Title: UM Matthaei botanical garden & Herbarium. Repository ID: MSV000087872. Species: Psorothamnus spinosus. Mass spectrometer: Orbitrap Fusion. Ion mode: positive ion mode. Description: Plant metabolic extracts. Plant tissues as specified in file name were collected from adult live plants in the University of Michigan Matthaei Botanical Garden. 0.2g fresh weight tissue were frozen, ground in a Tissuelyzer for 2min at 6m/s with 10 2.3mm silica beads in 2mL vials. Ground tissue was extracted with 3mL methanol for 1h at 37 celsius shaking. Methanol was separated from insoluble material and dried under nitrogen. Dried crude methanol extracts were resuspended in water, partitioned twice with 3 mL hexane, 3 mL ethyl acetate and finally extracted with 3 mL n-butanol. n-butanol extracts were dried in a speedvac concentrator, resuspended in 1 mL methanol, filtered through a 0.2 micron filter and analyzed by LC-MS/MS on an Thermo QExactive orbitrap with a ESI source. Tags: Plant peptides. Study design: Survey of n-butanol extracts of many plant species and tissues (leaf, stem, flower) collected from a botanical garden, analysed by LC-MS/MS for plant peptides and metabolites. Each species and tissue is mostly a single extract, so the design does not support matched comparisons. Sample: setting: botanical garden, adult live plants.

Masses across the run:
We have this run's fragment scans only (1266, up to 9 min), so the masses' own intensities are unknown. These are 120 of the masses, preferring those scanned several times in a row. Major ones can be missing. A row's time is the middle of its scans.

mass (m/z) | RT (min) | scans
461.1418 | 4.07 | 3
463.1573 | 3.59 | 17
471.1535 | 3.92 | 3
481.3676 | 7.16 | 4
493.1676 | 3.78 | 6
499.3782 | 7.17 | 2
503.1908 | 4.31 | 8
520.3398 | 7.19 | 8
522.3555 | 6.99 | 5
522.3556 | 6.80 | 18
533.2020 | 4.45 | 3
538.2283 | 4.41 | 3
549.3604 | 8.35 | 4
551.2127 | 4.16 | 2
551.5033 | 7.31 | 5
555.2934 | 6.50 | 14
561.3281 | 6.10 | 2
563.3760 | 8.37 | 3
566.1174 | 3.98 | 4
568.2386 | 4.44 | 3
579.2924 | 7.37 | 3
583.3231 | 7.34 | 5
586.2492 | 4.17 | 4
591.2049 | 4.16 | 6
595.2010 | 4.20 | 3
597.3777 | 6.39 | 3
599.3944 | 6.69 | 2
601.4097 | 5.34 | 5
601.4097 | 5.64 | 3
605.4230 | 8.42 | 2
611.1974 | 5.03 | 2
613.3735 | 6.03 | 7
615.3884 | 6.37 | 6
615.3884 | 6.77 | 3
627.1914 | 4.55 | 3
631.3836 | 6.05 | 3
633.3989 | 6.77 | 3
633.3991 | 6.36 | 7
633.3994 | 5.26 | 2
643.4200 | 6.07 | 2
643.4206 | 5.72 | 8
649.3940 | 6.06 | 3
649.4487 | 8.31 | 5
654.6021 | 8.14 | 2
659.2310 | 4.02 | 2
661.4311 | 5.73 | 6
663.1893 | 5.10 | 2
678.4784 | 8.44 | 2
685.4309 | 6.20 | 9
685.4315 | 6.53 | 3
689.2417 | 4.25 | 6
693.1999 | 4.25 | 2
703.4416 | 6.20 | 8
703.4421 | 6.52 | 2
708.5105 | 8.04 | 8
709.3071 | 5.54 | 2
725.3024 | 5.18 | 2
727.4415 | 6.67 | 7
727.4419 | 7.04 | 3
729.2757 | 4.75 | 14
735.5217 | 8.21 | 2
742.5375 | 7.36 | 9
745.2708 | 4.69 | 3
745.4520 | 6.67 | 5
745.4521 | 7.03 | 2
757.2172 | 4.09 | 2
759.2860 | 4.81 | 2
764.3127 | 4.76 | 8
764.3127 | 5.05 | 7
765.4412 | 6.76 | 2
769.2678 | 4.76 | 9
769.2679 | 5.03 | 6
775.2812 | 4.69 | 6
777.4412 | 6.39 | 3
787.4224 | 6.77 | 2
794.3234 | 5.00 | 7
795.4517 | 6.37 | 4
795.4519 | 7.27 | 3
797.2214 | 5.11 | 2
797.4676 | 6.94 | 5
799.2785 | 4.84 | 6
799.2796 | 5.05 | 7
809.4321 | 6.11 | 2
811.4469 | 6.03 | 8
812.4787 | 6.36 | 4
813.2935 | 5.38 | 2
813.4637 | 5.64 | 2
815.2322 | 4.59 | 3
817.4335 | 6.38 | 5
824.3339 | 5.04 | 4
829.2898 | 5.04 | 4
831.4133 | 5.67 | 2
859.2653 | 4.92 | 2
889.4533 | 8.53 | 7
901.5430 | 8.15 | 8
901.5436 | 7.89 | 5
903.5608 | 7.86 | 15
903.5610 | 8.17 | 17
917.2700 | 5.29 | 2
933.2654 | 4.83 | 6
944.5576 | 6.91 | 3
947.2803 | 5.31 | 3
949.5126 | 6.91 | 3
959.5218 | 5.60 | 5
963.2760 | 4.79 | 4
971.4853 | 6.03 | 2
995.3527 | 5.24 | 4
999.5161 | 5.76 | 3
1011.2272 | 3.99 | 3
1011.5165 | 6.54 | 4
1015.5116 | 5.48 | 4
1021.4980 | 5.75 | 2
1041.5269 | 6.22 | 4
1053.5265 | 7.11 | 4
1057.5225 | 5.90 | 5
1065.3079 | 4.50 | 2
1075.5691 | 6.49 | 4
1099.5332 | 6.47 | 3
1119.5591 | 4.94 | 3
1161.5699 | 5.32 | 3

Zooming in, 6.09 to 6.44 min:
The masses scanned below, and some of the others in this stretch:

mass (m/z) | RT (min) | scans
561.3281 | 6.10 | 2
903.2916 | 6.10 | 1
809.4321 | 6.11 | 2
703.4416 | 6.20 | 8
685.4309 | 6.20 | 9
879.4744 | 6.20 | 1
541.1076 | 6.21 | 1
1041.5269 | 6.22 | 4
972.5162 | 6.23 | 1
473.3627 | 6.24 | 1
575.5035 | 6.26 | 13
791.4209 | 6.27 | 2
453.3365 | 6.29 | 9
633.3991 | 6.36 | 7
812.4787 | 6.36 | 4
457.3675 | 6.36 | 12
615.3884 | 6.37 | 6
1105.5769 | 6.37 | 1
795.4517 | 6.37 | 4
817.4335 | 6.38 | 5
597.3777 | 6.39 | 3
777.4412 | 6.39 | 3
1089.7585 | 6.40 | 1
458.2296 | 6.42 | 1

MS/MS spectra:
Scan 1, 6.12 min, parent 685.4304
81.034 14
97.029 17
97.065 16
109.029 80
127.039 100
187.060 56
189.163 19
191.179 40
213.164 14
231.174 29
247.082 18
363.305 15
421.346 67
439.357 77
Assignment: Composition C40H61O9+; not identified further. (p = 0.91).
Peak formulas, by exact mass:
81.034 = C5H5O+
97.029 = C5H5O2+
97.065 = C6H9O+
109.029 = C6H5O2+
127.039 = C6H7O3+
187.060 = C8H11O5+
189.163 = C14H21+
191.179 = C14H23+
213.164 = C16H21+
231.174 = C16H23O+
247.082 = C10H15O7+
363.305 = C27H39+
421.346 = C30H45O+
439.357 = C30H47O2+

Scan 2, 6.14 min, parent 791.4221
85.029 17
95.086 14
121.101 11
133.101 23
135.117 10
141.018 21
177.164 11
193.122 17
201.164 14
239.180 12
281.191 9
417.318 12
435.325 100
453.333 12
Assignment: Tentative composition C42H63O14+. (p = 0.87).
Peak formulas, by exact mass:
85.029 = C4H5O2+
95.086 = C7H11+
121.101 = C9H13+
133.101 = C10H13+
135.117 = C10H15+
141.018 = C6H5O4+
177.164 = C13H21+
193.122 = C12H17O2+
201.164 = C15H21+
239.180 = C18H23+
281.191 = C20H25O+
435.325 = C30H43O2+

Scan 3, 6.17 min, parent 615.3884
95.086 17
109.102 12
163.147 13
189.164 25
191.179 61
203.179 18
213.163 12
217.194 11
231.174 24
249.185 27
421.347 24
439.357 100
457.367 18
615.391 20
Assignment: Composition C36H55O8+; not identified further. (p = 1.00).
Peak formulas, by exact mass:
95.086 = C7H11+
109.102 = C8H13+
163.147 = C12H19+
189.164 = C14H21+
191.179 = C14H23+
203.179 = C15H23+
217.194 = C16H25+
231.174 = C16H23O+
249.185 = C16H25O2+
421.347 = C30H45O+ (loss of C6H10O7)
439.357 = C30H47O2+ (loss of C6H8O6)
457.367 = C30H49O3+ (loss of C6H6O5)
615.391 = precursor

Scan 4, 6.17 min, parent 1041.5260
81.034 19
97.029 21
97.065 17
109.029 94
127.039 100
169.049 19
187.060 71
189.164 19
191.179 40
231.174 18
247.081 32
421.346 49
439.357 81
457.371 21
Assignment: Likely formula C52H80O21 ([M+H]+, ion C52H81O21+). (p = 0.85).
Peak formulas, by exact mass:
81.034 = C5H5O+
97.029 = C5H5O2+
97.065 = C6H9O+
109.029 = C6H5O2+
127.039 = C6H7O3+
169.049 = C8H9O4+
187.060 = C8H11O5+
189.164 = C14H21+
191.179 = C14H23+
231.174 = C16H23O+
247.081 = C10H15O7+
421.346 = C30H45O+
439.357 = C30H47O2+

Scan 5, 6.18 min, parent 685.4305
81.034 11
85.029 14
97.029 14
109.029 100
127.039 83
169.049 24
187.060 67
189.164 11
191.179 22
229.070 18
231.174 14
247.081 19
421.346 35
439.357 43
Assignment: Composition C40H61O9+; not identified further. (p = 0.91).
Peak formulas, by exact mass:
81.034 = C5H5O+
85.029 = C4H5O2+
97.029 = C5H5O2+
109.029 = C6H5O2+
127.039 = C6H7O3+
169.049 = C8H9O4+
187.060 = C8H11O5+
189.164 = C14H21+
191.179 = C14H23+
229.070 = C10H13O6+
231.174 = C16H23O+
247.081 = C10H15O7+
421.346 = C30H45O+
439.357 = C30H47O2+

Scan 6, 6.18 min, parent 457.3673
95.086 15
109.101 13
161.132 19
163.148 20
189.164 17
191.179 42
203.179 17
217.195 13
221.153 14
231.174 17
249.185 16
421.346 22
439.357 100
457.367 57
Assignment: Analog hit: Panaxadiol | CC1(C)CCCC(C)(C2CCC3(C)C2C(O)CC2C4(C)CCC(O)C(C)(C)C4CCC23C)O1 | [M+H-H2O]+ | delta +13.9793 | +O -H2. That gives C30H49O3+. The scaffold is a hypothesis.
Peak formulas, by exact mass:
95.086 = C7H11+
109.101 = C8H13+
161.132 = C12H17+
163.148 = C12H19+
189.164 = C14H21+
191.179 = C14H23+
203.179 = C15H23+
217.195 = C16H25+
221.153 = C14H21O2+
231.174 = C16H23O+
249.185 = C16H25O2+
421.346 = C30H45O+ (loss of 2 H2O)
439.357 = C30H47O2+ (loss of H2O)
457.367 = precursor

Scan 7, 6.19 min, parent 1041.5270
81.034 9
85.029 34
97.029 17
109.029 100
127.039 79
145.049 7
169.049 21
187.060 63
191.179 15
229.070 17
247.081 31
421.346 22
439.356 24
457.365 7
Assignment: Likely formula C52H80O21 ([M+H]+, ion C52H81O21+). (p = 0.89).
Peak formulas, by exact mass:
81.034 = C5H5O+
85.029 = C4H5O2+
97.029 = C5H5O2+
109.029 = C6H5O2+
127.039 = C6H7O3+
145.049 = C6H9O4+
169.049 = C8H9O4+
187.060 = C8H11O5+
191.179 = C14H23+
247.081 = C10H15O7+
421.346 = C30H45O+
439.356 = C30H47O2+

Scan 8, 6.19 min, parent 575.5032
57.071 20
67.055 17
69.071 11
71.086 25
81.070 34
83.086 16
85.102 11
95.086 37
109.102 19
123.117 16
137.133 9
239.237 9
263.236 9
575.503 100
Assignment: Likely formula C37H68O5 ([M+H-H2O]+, ion C37H67O4+). (p = 0.93). Likely class: Glycerolipids.
Peak formulas, by exact mass:
57.071 = C4H9+
67.055 = C5H7+
69.071 = C5H9+
71.086 = C5H11+
81.070 = C6H9+
83.086 = C6H11+
85.102 = C6H13+
95.086 = C7H11+
109.102 = C8H13+
123.117 = C9H15+
137.133 = C10H17+
239.237 = C16H31O+
263.236 = C18H31O+
575.503 = precursor

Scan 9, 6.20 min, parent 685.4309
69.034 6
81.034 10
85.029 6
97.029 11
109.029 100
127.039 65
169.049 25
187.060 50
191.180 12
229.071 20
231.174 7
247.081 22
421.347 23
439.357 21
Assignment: Composition C40H61O9+; not identified further. (p = 0.91).
Peak formulas, by exact mass:
69.034 = C4H5O+
81.034 = C5H5O+
85.029 = C4H5O2+
97.029 = C5H5O2+
109.029 = C6H5O2+
127.039 = C6H7O3+
169.049 = C8H9O4+
187.060 = C8H11O5+
191.180 = C14H23+
229.071 = C10H13O6+
231.174 = C16H23O+
247.081 = C10H15O7+
421.347 = C30H45O+
439.357 = C30H47O2+

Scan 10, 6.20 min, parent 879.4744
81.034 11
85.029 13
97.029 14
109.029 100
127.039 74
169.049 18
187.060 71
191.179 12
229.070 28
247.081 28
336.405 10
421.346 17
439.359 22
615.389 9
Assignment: Tentative composition C46H71O16+. (p = 0.81).
Peak formulas, by exact mass:
81.034 = C5H5O+
85.029 = C4H5O2+
97.029 = C5H5O2+
109.029 = C6H5O2+
127.039 = C6H7O3+
169.049 = C8H9O4+
187.060 = C8H11O5+
191.179 = C14H23+
229.070 = C10H13O6+
247.081 = C10H15O7+
421.346 = C30H45O+
439.359 = C30H47O2+
615.389 = C36H55O8+

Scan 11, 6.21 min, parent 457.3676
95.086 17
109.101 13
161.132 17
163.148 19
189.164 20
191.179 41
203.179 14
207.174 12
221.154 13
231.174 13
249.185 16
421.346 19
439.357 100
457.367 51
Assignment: Level 3: related to the [M+H-H2O]+ ion of Obeticholic acid, CCC1C(O)C2C3CCC(C(C)CCC(=O)O)C3(C)CCC2C2(C)CCC(O)CC12, with +C4H6 (+54.0470 Da). Ion formula C30H49O3+. The formula is firmer than the structure.
Peak formulas, by exact mass:
95.086 = C7H11+
109.101 = C8H13+
161.132 = C12H17+
163.148 = C12H19+
189.164 = C14H21+
191.179 = C14H23+
203.179 = C15H23+
221.154 = C14H21O2+
231.174 = C16H23O+
249.185 = C16H25O2+
421.346 = C30H45O+ (loss of 2 H2O)
439.357 = C30H47O2+ (loss of H2O)
457.367 = precursor

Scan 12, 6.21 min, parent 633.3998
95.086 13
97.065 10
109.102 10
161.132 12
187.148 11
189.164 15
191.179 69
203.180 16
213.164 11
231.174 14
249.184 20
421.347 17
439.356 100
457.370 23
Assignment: Likely formula C36H56O9 ([M+H]+, ion C36H57O9+). (p = 0.74).
Peak formulas, by exact mass:
95.086 = C7H11+
97.065 = C6H9O+
109.102 = C8H13+
161.132 = C12H17+
187.148 = C14H19+
189.164 = C14H21+
191.179 = C14H23+
203.180 = C15H23+
213.164 = C16H21+
231.174 = C16H23O+
249.184 = C16H25O2+
421.347 = C30H45O+
439.356 = C30H47O2+ (loss of C6H10O7)
457.370 = C30H49O3+ (loss of C6H8O6)

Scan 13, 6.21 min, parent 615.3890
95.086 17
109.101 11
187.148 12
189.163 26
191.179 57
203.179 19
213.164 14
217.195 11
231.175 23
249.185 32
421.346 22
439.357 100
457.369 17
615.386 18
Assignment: Appears at about the same time as scan 12, and together they fit one molecule, C36H56O9, as [M+H]+ there and [M+H-H2O]+ here. [M+H-H2O]+ of C36H56O9; a weak lead is Calenduloside E, CC1(C)CCC2(C(=O)O)CCC3(C)C(=CCC4C5(C)CCC(OC6OC(C(=O)O)C(O)C(O)C6O)C(C)(C)C5CCC43C)C2C1 or something close to it. This scan alone may not settle the call. (p = 0.51).
Peak formulas, by exact mass:
95.086 = C7H11+
109.101 = C8H13+
187.148 = C14H19+
189.163 = C14H21+
191.179 = C14H23+
203.179 = C15H23+
213.164 = C16H21+
217.195 = C16H25+
231.175 = C16H23O+
249.185 = C16H25O2+
421.346 = C30H45O+ (loss of C6H10O7)
439.357 = C30H47O2+ (loss of C6H8O6)
457.369 = C30H49O3+ (loss of C6H6O5)
615.386 = precursor

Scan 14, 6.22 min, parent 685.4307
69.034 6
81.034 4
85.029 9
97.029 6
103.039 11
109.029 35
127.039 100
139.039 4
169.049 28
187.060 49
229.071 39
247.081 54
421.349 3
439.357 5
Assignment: Likely formula C40H60O9 ([M+H]+, ion C40H61O9+). (p = 0.75).
Peak formulas, by exact mass:
69.034 = C4H5O+
81.034 = C5H5O+
85.029 = C4H5O2+
97.029 = C5H5O2+
103.039 = C4H7O3+
109.029 = C6H5O2+
127.039 = C6H7O3+
169.049 = C8H9O4+
187.060 = C8H11O5+
229.071 = C10H13O6+
247.081 = C10H15O7+
439.357 = C30H47O2+

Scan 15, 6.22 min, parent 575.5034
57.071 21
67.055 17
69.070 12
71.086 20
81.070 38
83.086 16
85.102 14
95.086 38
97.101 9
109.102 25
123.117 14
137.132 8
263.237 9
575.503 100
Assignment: Likely formula C37H68O5 ([M+H-H2O]+, ion C37H67O4+). (p = 0.94). Likely class: Glycerolipids.
Peak formulas, by exact mass:
57.071 = C4H9+
67.055 = C5H7+
69.070 = C5H9+
71.086 = C5H11+
81.070 = C6H9+
83.086 = C6H11+
85.102 = C6H13+
95.086 = C7H11+
97.101 = C7H13+
109.102 = C8H13+
123.117 = C9H15+
137.132 = C10H17+
263.237 = C18H31O+
575.503 = precursor

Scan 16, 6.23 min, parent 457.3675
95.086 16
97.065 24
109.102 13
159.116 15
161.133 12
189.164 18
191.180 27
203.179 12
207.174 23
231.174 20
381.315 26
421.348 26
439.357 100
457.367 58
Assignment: Level 3: related to the [M+H-H2O]+ ion of Panaxadiol, CC1(C)CCCC(C)(C2CCC3(C)C2C(O)CC2C4(C)CCC(O)C(C)(C)C4CCC23C)O1, with +O -H2 (+13.9793 Da). That gives C30H49O3+. Treat the relationship as a lead only.
Peak formulas, by exact mass:
95.086 = C7H11+
97.065 = C6H9O+
109.102 = C8H13+
161.133 = C12H17+
189.164 = C14H21+
191.180 = C14H23+
203.179 = C15H23+
207.174 = C14H23O+
231.174 = C16H23O+
421.348 = C30H45O+ (loss of 2 H2O)
439.357 = C30H47O2+ (loss of H2O)
457.367 = precursor

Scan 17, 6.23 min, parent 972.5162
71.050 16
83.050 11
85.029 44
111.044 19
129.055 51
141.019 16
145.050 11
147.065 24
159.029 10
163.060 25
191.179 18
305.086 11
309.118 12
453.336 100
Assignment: [M+NH4]+ of C48H74O19; a weak lead is CC1OC(OC2C(OC3C(OC4CCC5(C)C(CCC6(C)C5CC=C5C7CC(C)(C(=O)O)CC(=O)C7(C)CCC56C)C4(C)C)OC(C(=O)O)C(O)C3O)OC(CO)C(O)C2O)C(O)C(O)C1O or something close to it. Another ion of the same compound would help confirm this. (p = 0.50).
Peak formulas, by exact mass:
71.050 = C4H7O+
83.050 = C5H7O+
85.029 = C4H5O2+
111.044 = C6H7O2+
129.055 = C6H9O3+
141.019 = C6H5O4+
145.050 = C6H9O4+
147.065 = C6H11O4+
159.029 = C6H7O5+
163.060 = C6H11O5+
191.179 = C14H23+
305.086 = C12H17O9+
309.118 = C12H21O9+
453.336 = C30H45O3+

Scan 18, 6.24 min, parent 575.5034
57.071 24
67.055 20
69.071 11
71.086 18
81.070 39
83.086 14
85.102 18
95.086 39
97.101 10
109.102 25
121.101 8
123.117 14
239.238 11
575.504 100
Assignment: Likely formula C37H68O5 ([M+H-H2O]+, ion C37H67O4+). (p = 0.95). Likely class: Glycerolipids.
Peak formulas, by exact mass:
57.071 = C4H9+
67.055 = C5H7+
69.071 = C5H9+
71.086 = C5H11+
81.070 = C6H9+
83.086 = C6H11+
85.102 = C6H13+
95.086 = C7H11+
97.101 = C7H13+
109.102 = C8H13+
121.101 = C9H13+
123.117 = C9H15+
239.238 = C16H31O+
575.504 = precursor

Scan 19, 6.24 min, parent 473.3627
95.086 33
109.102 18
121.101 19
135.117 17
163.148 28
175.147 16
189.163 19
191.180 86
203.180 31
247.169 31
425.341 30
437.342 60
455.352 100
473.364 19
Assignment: Level 3: related to the [M+H]+ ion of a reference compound, CC(=O)OC(C)(C)C1CCC(C)(C2CCC3(C)C2CCC2C4(C)CCC(O)C(C)(C)C4CCC23C)O1, with -C2H6 (-30.0470 Da). Formula C30H48O4, [M+H]+. Treat the relationship as a lead only.
Peak formulas, by exact mass:
95.086 = C7H11+
109.102 = C8H13+
121.101 = C9H13+
135.117 = C10H15+
163.148 = C12H19+
175.147 = C13H19+
189.163 = C14H21+
191.180 = C14H23+
203.180 = C15H23+
247.169 = C16H23O2+
437.342 = C30H45O2+ (loss of 2 H2O)
455.352 = C30H47O3+ (loss of H2O)
473.364 = precursor

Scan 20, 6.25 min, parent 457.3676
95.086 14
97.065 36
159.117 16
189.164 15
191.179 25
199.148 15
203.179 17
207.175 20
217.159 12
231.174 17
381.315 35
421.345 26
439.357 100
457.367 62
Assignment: Composition C30H49O3+; not identified further. (p = 1.00).
Peak formulas, by exact mass:
95.086 = C7H11+
97.065 = C6H9O+
159.117 = C12H15+
189.164 = C14H21+
191.179 = C14H23+
199.148 = C15H19+
203.179 = C15H23+
207.175 = C14H23O+
217.159 = C15H21O+
231.174 = C16H23O+
381.315 = C27H41O+ (loss of C3H8O2)
421.345 = C30H45O+ (loss of 2 H2O)
439.357 = C30H47O2+ (loss of H2O)
457.367 = precursor

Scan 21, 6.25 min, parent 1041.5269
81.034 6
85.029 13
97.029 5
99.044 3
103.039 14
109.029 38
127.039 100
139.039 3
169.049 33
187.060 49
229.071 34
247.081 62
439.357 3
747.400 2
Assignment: Composition C52H81O21+; not identified further. (p = 0.98).
Peak formulas, by exact mass:
81.034 = C5H5O+
85.029 = C4H5O2+
97.029 = C5H5O2+
103.039 = C4H7O3+
109.029 = C6H5O2+
127.039 = C6H7O3+
169.049 = C8H9O4+
187.060 = C8H11O5+
229.071 = C10H13O6+
247.081 = C10H15O7+

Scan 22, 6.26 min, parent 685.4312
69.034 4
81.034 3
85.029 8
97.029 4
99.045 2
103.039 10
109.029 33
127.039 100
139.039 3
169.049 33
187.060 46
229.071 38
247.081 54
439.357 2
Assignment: Composition C40H61O9+; not identified further. (p = 0.95).
Peak formulas, by exact mass:
69.034 = C4H5O+
85.029 = C4H5O2+
103.039 = C4H7O3+
109.029 = C6H5O2+
127.039 = C6H7O3+
169.049 = C8H9O4+
187.060 = C8H11O5+
229.071 = C10H13O6+
247.081 = C10H15O7+

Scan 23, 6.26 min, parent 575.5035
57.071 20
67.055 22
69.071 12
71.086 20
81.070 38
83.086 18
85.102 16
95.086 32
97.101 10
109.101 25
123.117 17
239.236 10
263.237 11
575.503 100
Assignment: Likely formula C37H68O5 ([M+H-H2O]+, ion C37H67O4+). (p = 0.94). Likely class: Glycerolipids.
Peak formulas, by exact mass:
57.071 = C4H9+
67.055 = C5H7+
69.071 = C5H9+
71.086 = C5H11+
81.070 = C6H9+
83.086 = C6H11+
85.102 = C6H13+
95.086 = C7H11+
97.101 = C7H13+
109.101 = C8H13+
123.117 = C9H15+
239.236 = C16H31O+
263.237 = C18H31O+
575.503 = precursor

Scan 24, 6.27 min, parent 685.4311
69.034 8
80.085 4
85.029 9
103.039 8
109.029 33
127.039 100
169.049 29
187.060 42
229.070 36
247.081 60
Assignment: Composition C40H61O9+; not identified further. (p = 0.95).
Peak formulas, by exact mass:
69.034 = C4H5O+
85.029 = C4H5O2+
103.039 = C4H7O3+
109.029 = C6H5O2+
127.039 = C6H7O3+
169.049 = C8H9O4+
187.060 = C8H11O5+
229.070 = C10H13O6+
247.081 = C10H15O7+

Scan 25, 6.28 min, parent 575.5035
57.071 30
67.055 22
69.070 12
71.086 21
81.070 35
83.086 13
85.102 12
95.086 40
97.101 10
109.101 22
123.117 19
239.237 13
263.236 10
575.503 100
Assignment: Likely formula C37H68O5 ([M+H-H2O]+, ion C37H67O4+). (p = 0.94). Likely class: Glycerolipids.
Peak formulas, by exact mass:
57.071 = C4H9+
67.055 = C5H7+
69.070 = C5H9+
71.086 = C5H11+
81.070 = C6H9+
83.086 = C6H11+
85.102 = C6H13+
95.086 = C7H11+
97.101 = C7H13+
109.101 = C8H13+
123.117 = C9H15+
239.237 = C16H31O+
263.236 = C18H31O+
575.503 = precursor

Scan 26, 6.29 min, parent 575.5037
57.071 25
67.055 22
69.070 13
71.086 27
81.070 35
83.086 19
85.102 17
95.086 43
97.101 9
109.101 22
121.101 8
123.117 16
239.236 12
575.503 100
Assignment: Likely formula C37H68O5 ([M+H-H2O]+, ion C37H67O4+). (p = 0.95). Likely class: Glycerolipids.
Peak formulas, by exact mass:
57.071 = C4H9+
67.055 = C5H7+
69.070 = C5H9+
71.086 = C5H11+
81.070 = C6H9+
83.086 = C6H11+
85.102 = C6H13+
95.086 = C7H11+
97.101 = C7H13+
109.101 = C8H13+
121.101 = C9H13+
123.117 = C9H15+
239.236 = C16H31O+
575.503 = precursor

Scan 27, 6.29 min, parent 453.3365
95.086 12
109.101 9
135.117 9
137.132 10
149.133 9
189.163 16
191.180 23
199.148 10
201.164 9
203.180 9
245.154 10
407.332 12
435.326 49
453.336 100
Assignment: Composition C30H45O3+; not identified further. (p = 1.00). Likely class: Prenol lipids.
Peak formulas, by exact mass:
95.086 = C7H11+
109.101 = C8H13+
135.117 = C10H15+
137.132 = C10H17+
149.133 = C11H17+
189.163 = C14H21+
191.180 = C14H23+
199.148 = C15H19+
201.164 = C15H21+
203.180 = C15H23+
245.154 = C16H21O2+
407.332 = C29H43O+ (loss of CH2O2)
435.326 = C30H43O2+ (loss of H2O)
453.336 = precursor

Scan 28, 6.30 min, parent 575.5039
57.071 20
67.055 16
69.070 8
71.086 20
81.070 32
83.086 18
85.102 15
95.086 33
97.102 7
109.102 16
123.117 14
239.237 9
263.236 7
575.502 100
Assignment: Likely formula C37H68O5 ([M+H-H2O]+, ion C37H67O4+). (p = 0.95). Likely class: Glycerolipids.
Peak formulas, by exact mass:
57.071 = C4H9+
67.055 = C5H7+
69.070 = C5H9+
71.086 = C5H11+
81.070 = C6H9+
83.086 = C6H11+
85.102 = C6H13+
95.086 = C7H11+
97.102 = C7H13+
109.102 = C8H13+
123.117 = C9H15+
239.237 = C16H31O+
263.236 = C18H31O+
575.502 = precursor

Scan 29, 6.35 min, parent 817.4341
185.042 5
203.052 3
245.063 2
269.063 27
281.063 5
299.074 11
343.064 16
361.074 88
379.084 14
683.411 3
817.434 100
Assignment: [M+Na]+ of C42H66O14: Zingibroside R1, CC1(C)CCC2(C(=O)O)CCC3(C)C(=CCC4C5(C)CCC(OC6OC(C(=O)O)C(O)C(O)C6OC6OC(CO)C(O)C(O)C6O)C(C)(C)C5CCC43C)C2C1, or an isomer much like it. (p = 0.94).
Peak formulas, by exact mass:
185.042 = C6H10NaO5+
269.063 = C10H14NaO7+
281.063 = C11H14NaO7+
299.074 = C11H16NaO8+
343.064 = C12H16NaO10+
361.074 = C12H18NaO11+
379.084 = C12H20NaO12+
817.434 = precursor
Chance of each structure for C42H66O14 [M+Na]+:
Zingibroside R1, CC1(C)CCC2(C(=O)O)CCC3(C)C(=CCC4C5(C)CCC(OC6OC(C(=O)O)C(O)C(O)C6OC6OC(CO)C(O)C(O)C6O)C(C)(C)C5CCC43C)C2C1 0.27
CC1(C)CC(=O)C2(C)CCC3(C)C(=CCC4C5(C)CCC(OC6OC(C(=O)O)C(O)C(O)C6OC6OC(CO)C(O)C(O)C6O)C(C)(CO)C5CCC43C)C2C1 0.06
Calendulaglycoside E, CC1(C)CCC2(C(=O)O)CCC3(C)C(=CCC4C5(C)CCC(OC6OC(C(=O)O)C(OC7OC(CO)C(O)C(O)C7O)C(O)C6O)C(C)(C)C5CCC43C)C2C1 0.06
CC1(C)CCC2(C(=O)O)CCC3(C)C(=CCC4C5(C)CCC(OC6OC(C(=O)O)C(O)C(OC7OC(CO)C(O)C(O)C7O)C6O)C(C)(C)C5CCC43C)C2C1 0.04
something else 0.57

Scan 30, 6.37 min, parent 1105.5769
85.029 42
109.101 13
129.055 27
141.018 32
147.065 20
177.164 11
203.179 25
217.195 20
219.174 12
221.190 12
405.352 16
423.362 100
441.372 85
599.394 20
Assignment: Likely formula C54H88O23 ([M+H]+, ion C54H89O23+). (p = 0.97). Likely class: Prenol lipids.
Peak formulas, by exact mass:
85.029 = C4H5O2+
109.101 = C8H13+
129.055 = C6H9O3+
141.018 = C6H5O4+
147.065 = C6H11O4+
177.164 = C13H21+
203.179 = C15H23+
217.195 = C16H25+
219.174 = C15H23O+
221.190 = C15H25O+
405.352 = C30H45+
423.362 = C30H47O+
441.372 = C30H49O2+
Chance of each structure for C54H88O23 [M+H]+:
Primulic acid, CC1OC(OC2C(OC3CCC4(C)C(CCC5(C)C4CC=C4C6CC(C)(C)CCC6(CO)C(O)CC45C)C3(C)C)OC(C(=O)O)C(OC3OC(COC4OC(CO)C(O)C(O)C4O)C(O)C(O)C3O)C2O)C(O)C(O)C1O 0.26
CC1OC(OC2C(OC3OC(CO)C(O)C(O)C3OC3OC(CO)C(O)C(O)C3O)OC(C(=O)OC3CCC4(C)C(CCC5(C)C4CC=C4C6CC(C)(C)CCC6(CO)C(O)CC45C)C3(C)C)C(O)C2O)C(O)C(O)C1O 0.06
something else 0.68

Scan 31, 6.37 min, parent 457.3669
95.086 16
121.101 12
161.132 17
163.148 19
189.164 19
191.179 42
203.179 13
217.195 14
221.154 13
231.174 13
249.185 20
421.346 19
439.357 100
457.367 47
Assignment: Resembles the [M+H-H2O]+ spectrum of Obeticholic acid (CCC1C(O)C2C3CCC(C(C)CCC(=O)O)C3(C)CCC2C2(C)CCC(O)CC12, m/z 403.3207); the precursor differs by +C4H6. That gives C30H49O3+. Treat the relationship as a lead only.
Peak formulas, by exact mass:
95.086 = C7H11+
121.101 = C9H13+
161.132 = C12H17+
163.148 = C12H19+
189.164 = C14H21+
191.179 = C14H23+
203.179 = C15H23+
217.195 = C16H25+
221.154 = C14H21O2+
231.174 = C16H23O+
249.185 = C16H25O2+
421.346 = C30H45O+ (loss of 2 H2O)
439.357 = C30H47O2+ (loss of H2O)
457.367 = precursor

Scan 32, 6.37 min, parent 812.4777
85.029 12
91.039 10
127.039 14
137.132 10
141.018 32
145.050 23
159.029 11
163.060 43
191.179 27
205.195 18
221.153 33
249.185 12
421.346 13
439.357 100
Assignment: Appears at about the same time as scan 29, and the two masses fit one molecule, C42H66O14, as [M+Na]+ there and [M+NH4]+ here. Without that clue: [M+NH4]+ of C42H66O14; a weak lead is CC1(C)CCC2(C(=O)O)CCC3(C)C(=CCC4C5(C)CCC(OC6OC(CO)C(O)C(O)C6OC6OC(C(=O)O)C(O)C(O)C6O)C(C)(C)C5CCC43C)C2C1 or something close to it. (p = 0.52). Likely class: Prenol lipids.
Peak formulas, by exact mass:
85.029 = C4H5O2+
91.039 = C3H7O3+
127.039 = C6H7O3+
137.132 = C10H17+
141.018 = C6H5O4+
145.050 = C6H9O4+
159.029 = C6H7O5+
163.060 = C6H11O5+
191.179 = C14H23+
205.195 = C15H25+
221.153 = C14H21O2+
249.185 = C16H25O2+
421.346 = C30H45O+
439.357 = C30H47O2+

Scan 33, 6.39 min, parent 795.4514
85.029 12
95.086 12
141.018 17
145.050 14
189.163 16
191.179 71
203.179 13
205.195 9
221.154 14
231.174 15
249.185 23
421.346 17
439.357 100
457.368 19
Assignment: Appears at about the same time as scan 29, and the two masses fit one molecule, C42H66O14, as [M+Na]+ there and [M+H]+ here. Without that clue: [M+H]+ of C42H66O14; a weak lead is CC1(C)CCC2(C(=O)O)CCC3(C)C(=CCC4C5(C)CCC(OC6OC(CO)C(O)C(O)C6OC6OC(C(=O)O)C(O)C(O)C6O)C(C)(C)C5CCC43C)C2C1 or something close to it. (p = 0.51).
Peak formulas, by exact mass:
85.029 = C4H5O2+
95.086 = C7H11+
141.018 = C6H5O4+
145.050 = C6H9O4+
189.163 = C14H21+
191.179 = C14H23+
203.179 = C15H23+
205.195 = C15H25+
221.154 = C14H21O2+
231.174 = C16H23O+
249.185 = C16H25O2+
421.346 = C30H45O+
439.357 = C30H47O2+
457.368 = C30H49O3+

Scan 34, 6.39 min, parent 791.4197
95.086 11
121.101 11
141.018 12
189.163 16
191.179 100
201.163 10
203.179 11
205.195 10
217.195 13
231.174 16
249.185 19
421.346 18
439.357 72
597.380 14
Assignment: Likely formula C42H62O14 ([M+H]+, ion C42H63O14+). (p = 0.75). Likely class: Prenol lipids.
Peak formulas, by exact mass:
95.086 = C7H11+
121.101 = C9H13+
141.018 = C6H5O4+
189.163 = C14H21+
191.179 = C14H23+
203.179 = C15H23+
205.195 = C15H25+
217.195 = C16H25+
231.174 = C16H23O+
249.185 = C16H25O2+
421.346 = C30H45O+
439.357 = C30H47O2+
597.380 = C36H53O7+ (loss of C6H10O7)

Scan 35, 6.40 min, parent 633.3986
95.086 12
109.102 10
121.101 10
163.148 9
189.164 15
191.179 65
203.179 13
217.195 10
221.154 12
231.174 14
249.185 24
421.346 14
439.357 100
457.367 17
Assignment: Comes out with scan 13, and together they fit one molecule, C36H56O9, as [M+H-H2O]+ there and [M+H]+ here. That would make the ion C36H57O9+.
Peak formulas, by exact mass:
95.086 = C7H11+
109.102 = C8H13+
121.101 = C9H13+
163.148 = C12H19+
189.164 = C14H21+
191.179 = C14H23+
203.179 = C15H23+
217.195 = C16H25+
221.154 = C14H21O2+
231.174 = C16H23O+
249.185 = C16H25O2+
421.346 = C30H45O+
439.357 = C30H47O2+ (loss of C6H10O7)
457.367 = C30H49O3+ (loss of C6H8O6)

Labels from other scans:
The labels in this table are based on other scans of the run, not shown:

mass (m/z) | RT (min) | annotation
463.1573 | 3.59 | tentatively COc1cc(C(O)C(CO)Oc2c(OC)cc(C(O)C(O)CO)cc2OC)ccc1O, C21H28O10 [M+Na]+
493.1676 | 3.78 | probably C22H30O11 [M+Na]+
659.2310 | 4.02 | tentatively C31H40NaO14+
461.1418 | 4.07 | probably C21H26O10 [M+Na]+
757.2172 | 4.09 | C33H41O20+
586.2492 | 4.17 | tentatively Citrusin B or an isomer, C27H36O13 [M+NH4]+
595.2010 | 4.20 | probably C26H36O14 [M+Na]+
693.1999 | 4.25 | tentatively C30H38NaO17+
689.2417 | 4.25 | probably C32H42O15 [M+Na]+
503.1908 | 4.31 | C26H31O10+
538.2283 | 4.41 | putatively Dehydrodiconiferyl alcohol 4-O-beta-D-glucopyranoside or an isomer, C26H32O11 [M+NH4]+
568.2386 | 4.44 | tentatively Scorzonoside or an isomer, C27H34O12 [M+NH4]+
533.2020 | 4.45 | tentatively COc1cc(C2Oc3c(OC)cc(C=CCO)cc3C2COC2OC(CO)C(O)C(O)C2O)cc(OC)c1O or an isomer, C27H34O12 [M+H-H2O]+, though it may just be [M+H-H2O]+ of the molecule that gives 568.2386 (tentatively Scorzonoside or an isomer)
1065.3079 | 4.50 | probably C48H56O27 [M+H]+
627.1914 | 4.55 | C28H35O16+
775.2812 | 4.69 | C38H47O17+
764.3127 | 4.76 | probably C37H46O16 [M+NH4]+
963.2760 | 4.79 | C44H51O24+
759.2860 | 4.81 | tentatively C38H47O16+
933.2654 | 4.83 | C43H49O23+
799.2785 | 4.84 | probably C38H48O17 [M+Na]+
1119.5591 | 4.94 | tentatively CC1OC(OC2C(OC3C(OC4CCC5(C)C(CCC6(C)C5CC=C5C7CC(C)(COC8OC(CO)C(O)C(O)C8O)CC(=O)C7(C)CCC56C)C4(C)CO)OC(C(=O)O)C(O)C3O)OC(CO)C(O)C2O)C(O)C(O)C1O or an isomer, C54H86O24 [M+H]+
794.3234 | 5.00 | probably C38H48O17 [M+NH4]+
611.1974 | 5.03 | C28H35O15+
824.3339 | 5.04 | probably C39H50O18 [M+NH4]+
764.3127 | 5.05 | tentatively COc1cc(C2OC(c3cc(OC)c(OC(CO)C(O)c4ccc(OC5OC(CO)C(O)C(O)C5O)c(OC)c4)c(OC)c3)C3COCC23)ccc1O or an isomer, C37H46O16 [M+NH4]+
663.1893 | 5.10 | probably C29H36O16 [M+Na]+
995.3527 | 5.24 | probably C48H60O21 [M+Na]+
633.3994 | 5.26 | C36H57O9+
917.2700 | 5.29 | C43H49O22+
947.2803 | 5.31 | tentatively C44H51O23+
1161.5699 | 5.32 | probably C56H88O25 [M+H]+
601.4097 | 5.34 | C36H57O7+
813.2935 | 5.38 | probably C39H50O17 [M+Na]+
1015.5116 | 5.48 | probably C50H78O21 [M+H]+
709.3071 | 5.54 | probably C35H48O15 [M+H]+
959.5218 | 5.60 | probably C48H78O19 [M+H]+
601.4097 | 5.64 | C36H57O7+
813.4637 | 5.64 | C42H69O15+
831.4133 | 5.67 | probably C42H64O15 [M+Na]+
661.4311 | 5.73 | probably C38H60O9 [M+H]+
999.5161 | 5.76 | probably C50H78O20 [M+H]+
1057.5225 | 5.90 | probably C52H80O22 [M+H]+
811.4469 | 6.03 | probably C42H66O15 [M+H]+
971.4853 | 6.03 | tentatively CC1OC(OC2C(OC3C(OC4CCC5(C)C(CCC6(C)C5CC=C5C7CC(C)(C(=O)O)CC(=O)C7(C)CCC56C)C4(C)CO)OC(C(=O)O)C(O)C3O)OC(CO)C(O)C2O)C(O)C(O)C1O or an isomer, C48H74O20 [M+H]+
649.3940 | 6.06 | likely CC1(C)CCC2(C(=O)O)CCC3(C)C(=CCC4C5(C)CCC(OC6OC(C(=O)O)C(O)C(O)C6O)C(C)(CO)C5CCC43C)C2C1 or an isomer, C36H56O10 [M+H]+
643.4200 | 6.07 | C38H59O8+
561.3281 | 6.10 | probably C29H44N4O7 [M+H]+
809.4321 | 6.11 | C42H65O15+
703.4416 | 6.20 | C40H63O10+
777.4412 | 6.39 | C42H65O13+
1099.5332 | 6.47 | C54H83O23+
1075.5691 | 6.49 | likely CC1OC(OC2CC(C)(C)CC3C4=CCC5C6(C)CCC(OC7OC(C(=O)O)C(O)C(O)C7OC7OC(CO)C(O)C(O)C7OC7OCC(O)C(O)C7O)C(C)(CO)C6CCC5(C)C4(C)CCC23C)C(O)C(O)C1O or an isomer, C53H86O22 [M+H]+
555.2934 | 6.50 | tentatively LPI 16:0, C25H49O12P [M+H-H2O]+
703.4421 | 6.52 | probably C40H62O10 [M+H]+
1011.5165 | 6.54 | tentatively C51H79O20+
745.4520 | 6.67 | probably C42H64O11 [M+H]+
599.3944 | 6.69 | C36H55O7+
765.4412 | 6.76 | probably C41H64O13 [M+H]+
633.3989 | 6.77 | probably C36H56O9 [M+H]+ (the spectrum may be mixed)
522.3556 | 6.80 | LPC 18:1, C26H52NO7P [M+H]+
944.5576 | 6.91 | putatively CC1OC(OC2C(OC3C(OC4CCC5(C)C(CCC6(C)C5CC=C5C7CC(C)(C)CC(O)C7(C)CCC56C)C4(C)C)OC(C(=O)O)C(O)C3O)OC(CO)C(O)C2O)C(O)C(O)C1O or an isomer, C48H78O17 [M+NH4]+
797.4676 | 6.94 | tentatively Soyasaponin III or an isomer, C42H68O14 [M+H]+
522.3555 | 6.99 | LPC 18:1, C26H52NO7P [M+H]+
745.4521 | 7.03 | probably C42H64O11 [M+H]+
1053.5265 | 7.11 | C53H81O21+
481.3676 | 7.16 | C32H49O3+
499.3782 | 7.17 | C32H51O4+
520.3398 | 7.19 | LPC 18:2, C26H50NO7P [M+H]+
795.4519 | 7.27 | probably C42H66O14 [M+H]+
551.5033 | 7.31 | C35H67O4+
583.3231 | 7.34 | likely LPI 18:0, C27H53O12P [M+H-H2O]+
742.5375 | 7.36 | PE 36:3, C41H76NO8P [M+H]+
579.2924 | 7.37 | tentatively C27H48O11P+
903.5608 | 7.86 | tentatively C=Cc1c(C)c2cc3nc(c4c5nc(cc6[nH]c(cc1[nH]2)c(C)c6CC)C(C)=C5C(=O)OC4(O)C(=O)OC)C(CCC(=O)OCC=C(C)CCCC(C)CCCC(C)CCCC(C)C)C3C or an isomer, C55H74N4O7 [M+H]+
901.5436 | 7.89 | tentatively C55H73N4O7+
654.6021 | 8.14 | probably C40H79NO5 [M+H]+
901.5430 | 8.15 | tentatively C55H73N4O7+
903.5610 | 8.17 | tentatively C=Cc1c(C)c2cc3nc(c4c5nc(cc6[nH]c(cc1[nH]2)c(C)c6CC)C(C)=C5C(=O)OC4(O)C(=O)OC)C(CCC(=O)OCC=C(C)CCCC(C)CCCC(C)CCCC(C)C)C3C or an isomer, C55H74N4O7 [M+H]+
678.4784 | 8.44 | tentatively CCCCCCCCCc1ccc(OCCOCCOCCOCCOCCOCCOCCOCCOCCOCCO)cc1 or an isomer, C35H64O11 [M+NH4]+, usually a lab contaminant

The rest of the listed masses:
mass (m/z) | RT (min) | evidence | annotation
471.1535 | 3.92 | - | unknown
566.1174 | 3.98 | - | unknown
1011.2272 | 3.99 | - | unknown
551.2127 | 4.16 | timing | probably [M+H-H2O]+ of the molecule that gives 586.2492 (tentatively Citrusin B or an isomer)
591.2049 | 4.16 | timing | probably [M+Na]+ of the molecule that gives 586.2492 (tentatively Citrusin B or an isomer)
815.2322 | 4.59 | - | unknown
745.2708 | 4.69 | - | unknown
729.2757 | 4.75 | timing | probably [M+H-H2O]+ of the molecule that gives 764.3127 (C37H46O16)
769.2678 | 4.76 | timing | probably [M+Na]+ of the molecule that gives 764.3127 (C37H46O16)
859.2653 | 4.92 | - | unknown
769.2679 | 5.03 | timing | probably [M+Na]+ of the molecule that gives 764.3127 (C37H46O16)
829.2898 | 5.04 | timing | probably [M+Na]+ of the molecule that gives 824.3339 (C39H50O18)
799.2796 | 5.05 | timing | probably [M+Na]+ of the molecule that gives 794.3234 (C38H48O17)
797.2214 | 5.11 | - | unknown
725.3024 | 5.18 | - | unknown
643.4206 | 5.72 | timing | probably [M+H-H2O]+ of the molecule that gives 661.4311 (C38H60O9)
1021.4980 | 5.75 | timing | probably [M+Na]+ of the molecule that gives 999.5161 (C50H78O20)
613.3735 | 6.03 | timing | probably [M+H-2H2O]+ of the molecule that gives 649.3940 (C36H56O10)
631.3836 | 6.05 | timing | probably [M+H-H2O]+ of the molecule that gives 649.3940 (C36H56O10)
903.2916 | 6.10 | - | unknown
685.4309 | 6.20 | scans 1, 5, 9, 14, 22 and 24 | probably C40H60O9 [M+H]+
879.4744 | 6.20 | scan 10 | tentatively C46H71O16+
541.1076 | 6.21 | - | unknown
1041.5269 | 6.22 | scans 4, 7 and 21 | probably C52H80O21 [M+H]+
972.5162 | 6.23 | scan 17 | tentatively CC1OC(OC2C(OC3C(OC4CCC5(C)C(CCC6(C)C5CC=C5C7CC(C)(C(=O)O)CC(=O)C7(C)CCC56C)C4(C)C)OC(C(=O)O)C(O)C3O)OC(CO)C(O)C2O)C(O)C(O)C1O or an isomer, C48H74O19 [M+NH4]+
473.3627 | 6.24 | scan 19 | probably C30H48O4 [M+H]+
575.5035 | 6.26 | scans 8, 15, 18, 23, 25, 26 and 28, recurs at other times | probably C37H68O5 [M+H-H2O]+ (perhaps background, or a peak's tail)
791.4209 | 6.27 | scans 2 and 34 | probably C42H62O14 [M+H]+
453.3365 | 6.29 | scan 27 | C30H45O3+
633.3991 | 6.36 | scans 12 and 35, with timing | probably [M+H]+ of the molecule that gives 615.3884 (tentatively Calenduloside E or an isomer)
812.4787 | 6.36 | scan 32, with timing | tentatively CC1(C)CCC2(C(=O)O)CCC3(C)C(=CCC4C5(C)CCC(OC6OC(CO)C(O)C(O)C6OC6OC(C(=O)O)C(O)C(O)C6O)C(C)(C)C5CCC43C)C2C1 or an isomer, C42H66O14 [M+NH4]+, though it may just be [M+NH4]+ of the molecule that gives 817.4335 (Zingibroside R1 or an isomer)
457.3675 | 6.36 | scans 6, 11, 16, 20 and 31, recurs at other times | C30H49O3+ (perhaps background, or a peak's tail)
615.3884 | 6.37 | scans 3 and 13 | tentatively Calenduloside E or an isomer, C36H56O9 [M+H-H2O]+
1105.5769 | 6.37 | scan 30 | probably C54H88O23 [M+H]+
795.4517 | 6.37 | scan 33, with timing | tentatively CC1(C)CCC2(C(=O)O)CCC3(C)C(=CCC4C5(C)CCC(OC6OC(CO)C(O)C(O)C6OC6OC(C(=O)O)C(O)C(O)C6O)C(C)(C)C5CCC43C)C2C1 or an isomer, C42H66O14 [M+H]+, though it may just be [M+H]+ of the molecule that gives 817.4335 (Zingibroside R1 or an isomer)
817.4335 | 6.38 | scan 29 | Zingibroside R1 or an isomer, C42H66O14 [M+Na]+
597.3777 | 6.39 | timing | probably [M+H-2H2O]+ of the molecule that gives 615.3884 (tentatively Calenduloside E or an isomer)
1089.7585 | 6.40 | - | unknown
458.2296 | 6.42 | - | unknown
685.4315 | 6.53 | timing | probably [M+H-H2O]+ of the molecule that gives 703.4421 (C40H62O10)
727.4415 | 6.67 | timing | probably [M+H-H2O]+ of the molecule that gives 745.4520 (C42H64O11)
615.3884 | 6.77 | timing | probably [M+H-H2O]+ of the molecule that gives 633.3989 (C36H56O9)
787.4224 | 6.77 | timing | probably [M+Na]+ of the molecule that gives 765.4412 (C41H64O13)
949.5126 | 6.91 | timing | probably [M+Na]+ of the molecule that gives 944.5576 (C48H78O17)
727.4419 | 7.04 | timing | probably [M+H-H2O]+ of the molecule that gives 745.4521 (C42H64O11)
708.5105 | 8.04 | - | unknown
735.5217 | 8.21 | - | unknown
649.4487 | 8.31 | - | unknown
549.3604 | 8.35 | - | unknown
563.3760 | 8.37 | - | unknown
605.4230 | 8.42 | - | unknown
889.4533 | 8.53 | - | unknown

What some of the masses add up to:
- At 4.17 min, 3 masses probably come from one molecule, tentatively Citrusin B or an isomer (C27H36O13): 586.2492 [M+NH4]+, 591.2049 [M+Na]+ and 551.2127 [M+H-H2O]+.
- At 4.76 min, 3 masses probably come from one molecule, C37H46O16: 764.3127 [M+NH4]+, 769.2678 [M+Na]+ and 729.2757 [M+H-H2O]+.
- At 5.00 min, 2 masses probably come from one molecule, C38H48O17: 794.3234 [M+NH4]+ and 799.2796 [M+Na]+.
- At 5.04 min, 2 masses probably come from one molecule, C39H50O18: 824.3339 [M+NH4]+ and 829.2898 [M+Na]+.
- At 5.05 min, 2 masses probably come from one molecule, tentatively COc1cc(C2OC(c3cc(OC)c(OC(CO)C(O)c4ccc(OC5OC(CO)C(O)C(O)C5O)c(OC)c4)c(OC)c3)C3COCC23)ccc1O or an isomer (C37H46O16): 764.3127 [M+NH4]+ and 769.2679 [M+Na]+.
- At 5.73 min, 2 masses probably come from one molecule, C38H60O9: 661.4311 [M+H]+ and 643.4206 [M+H-H2O]+.
- At 5.76 min, 2 masses probably come from one molecule, C50H78O20: 999.5161 [M+H]+ and 1021.4980 [M+Na]+.
- At 6.06 min, 3 masses probably come from one molecule, likely CC1(C)CCC2(C(=O)O)CCC3(C)C(=CCC4C5(C)CCC(OC6OC(C(=O)O)C(O)C(O)C6O)C(C)(CO)C5CCC43C)C2C1 or an isomer (C36H56O10): 649.3940 [M+H]+, 631.3836 [M+H-H2O]+ and 613.3735 [M+H-2H2O]+.
- At 6.37 min, 3 masses probably come from one molecule, tentatively Calenduloside E or an isomer (C36H56O9): 615.3884 [M+H-H2O]+, 633.3991 [M+H]+ and 597.3777 [M+H-2H2O]+.
- At 6.52 min, 2 masses probably come from one molecule, C40H62O10: 703.4421 [M+H]+ and 685.4315 [M+H-H2O]+.
- At 6.67 min, 2 masses probably come from one molecule, C42H64O11: 745.4520 [M+H]+ and 727.4415 [M+H-H2O]+.
- At 6.76 min, 2 masses probably come from one molecule, C41H64O13: 765.4412 [M+H]+ and 787.4224 [M+Na]+.
- At 6.77 min, 2 masses probably come from one molecule, C36H56O9: 633.3989 [M+H]+ and 615.3884 [M+H-H2O]+.
- At 6.91 min, 2 masses probably come from one molecule, putatively CC1OC(OC2C(OC3C(OC4CCC5(C)C(CCC6(C)C5CC=C5C7CC(C)(C)CC(O)C7(C)CCC56C)C4(C)C)OC(C(=O)O)C(O)C3O)OC(CO)C(O)C2O)C(O)C(O)C1O or an isomer (C48H78O17): 944.5576 [M+NH4]+ and 949.5126 [M+Na]+.
- At 7.03 min, 2 masses probably come from one molecule, C42H64O11: 745.4521 [M+H]+ and 727.4419 [M+H-H2O]+.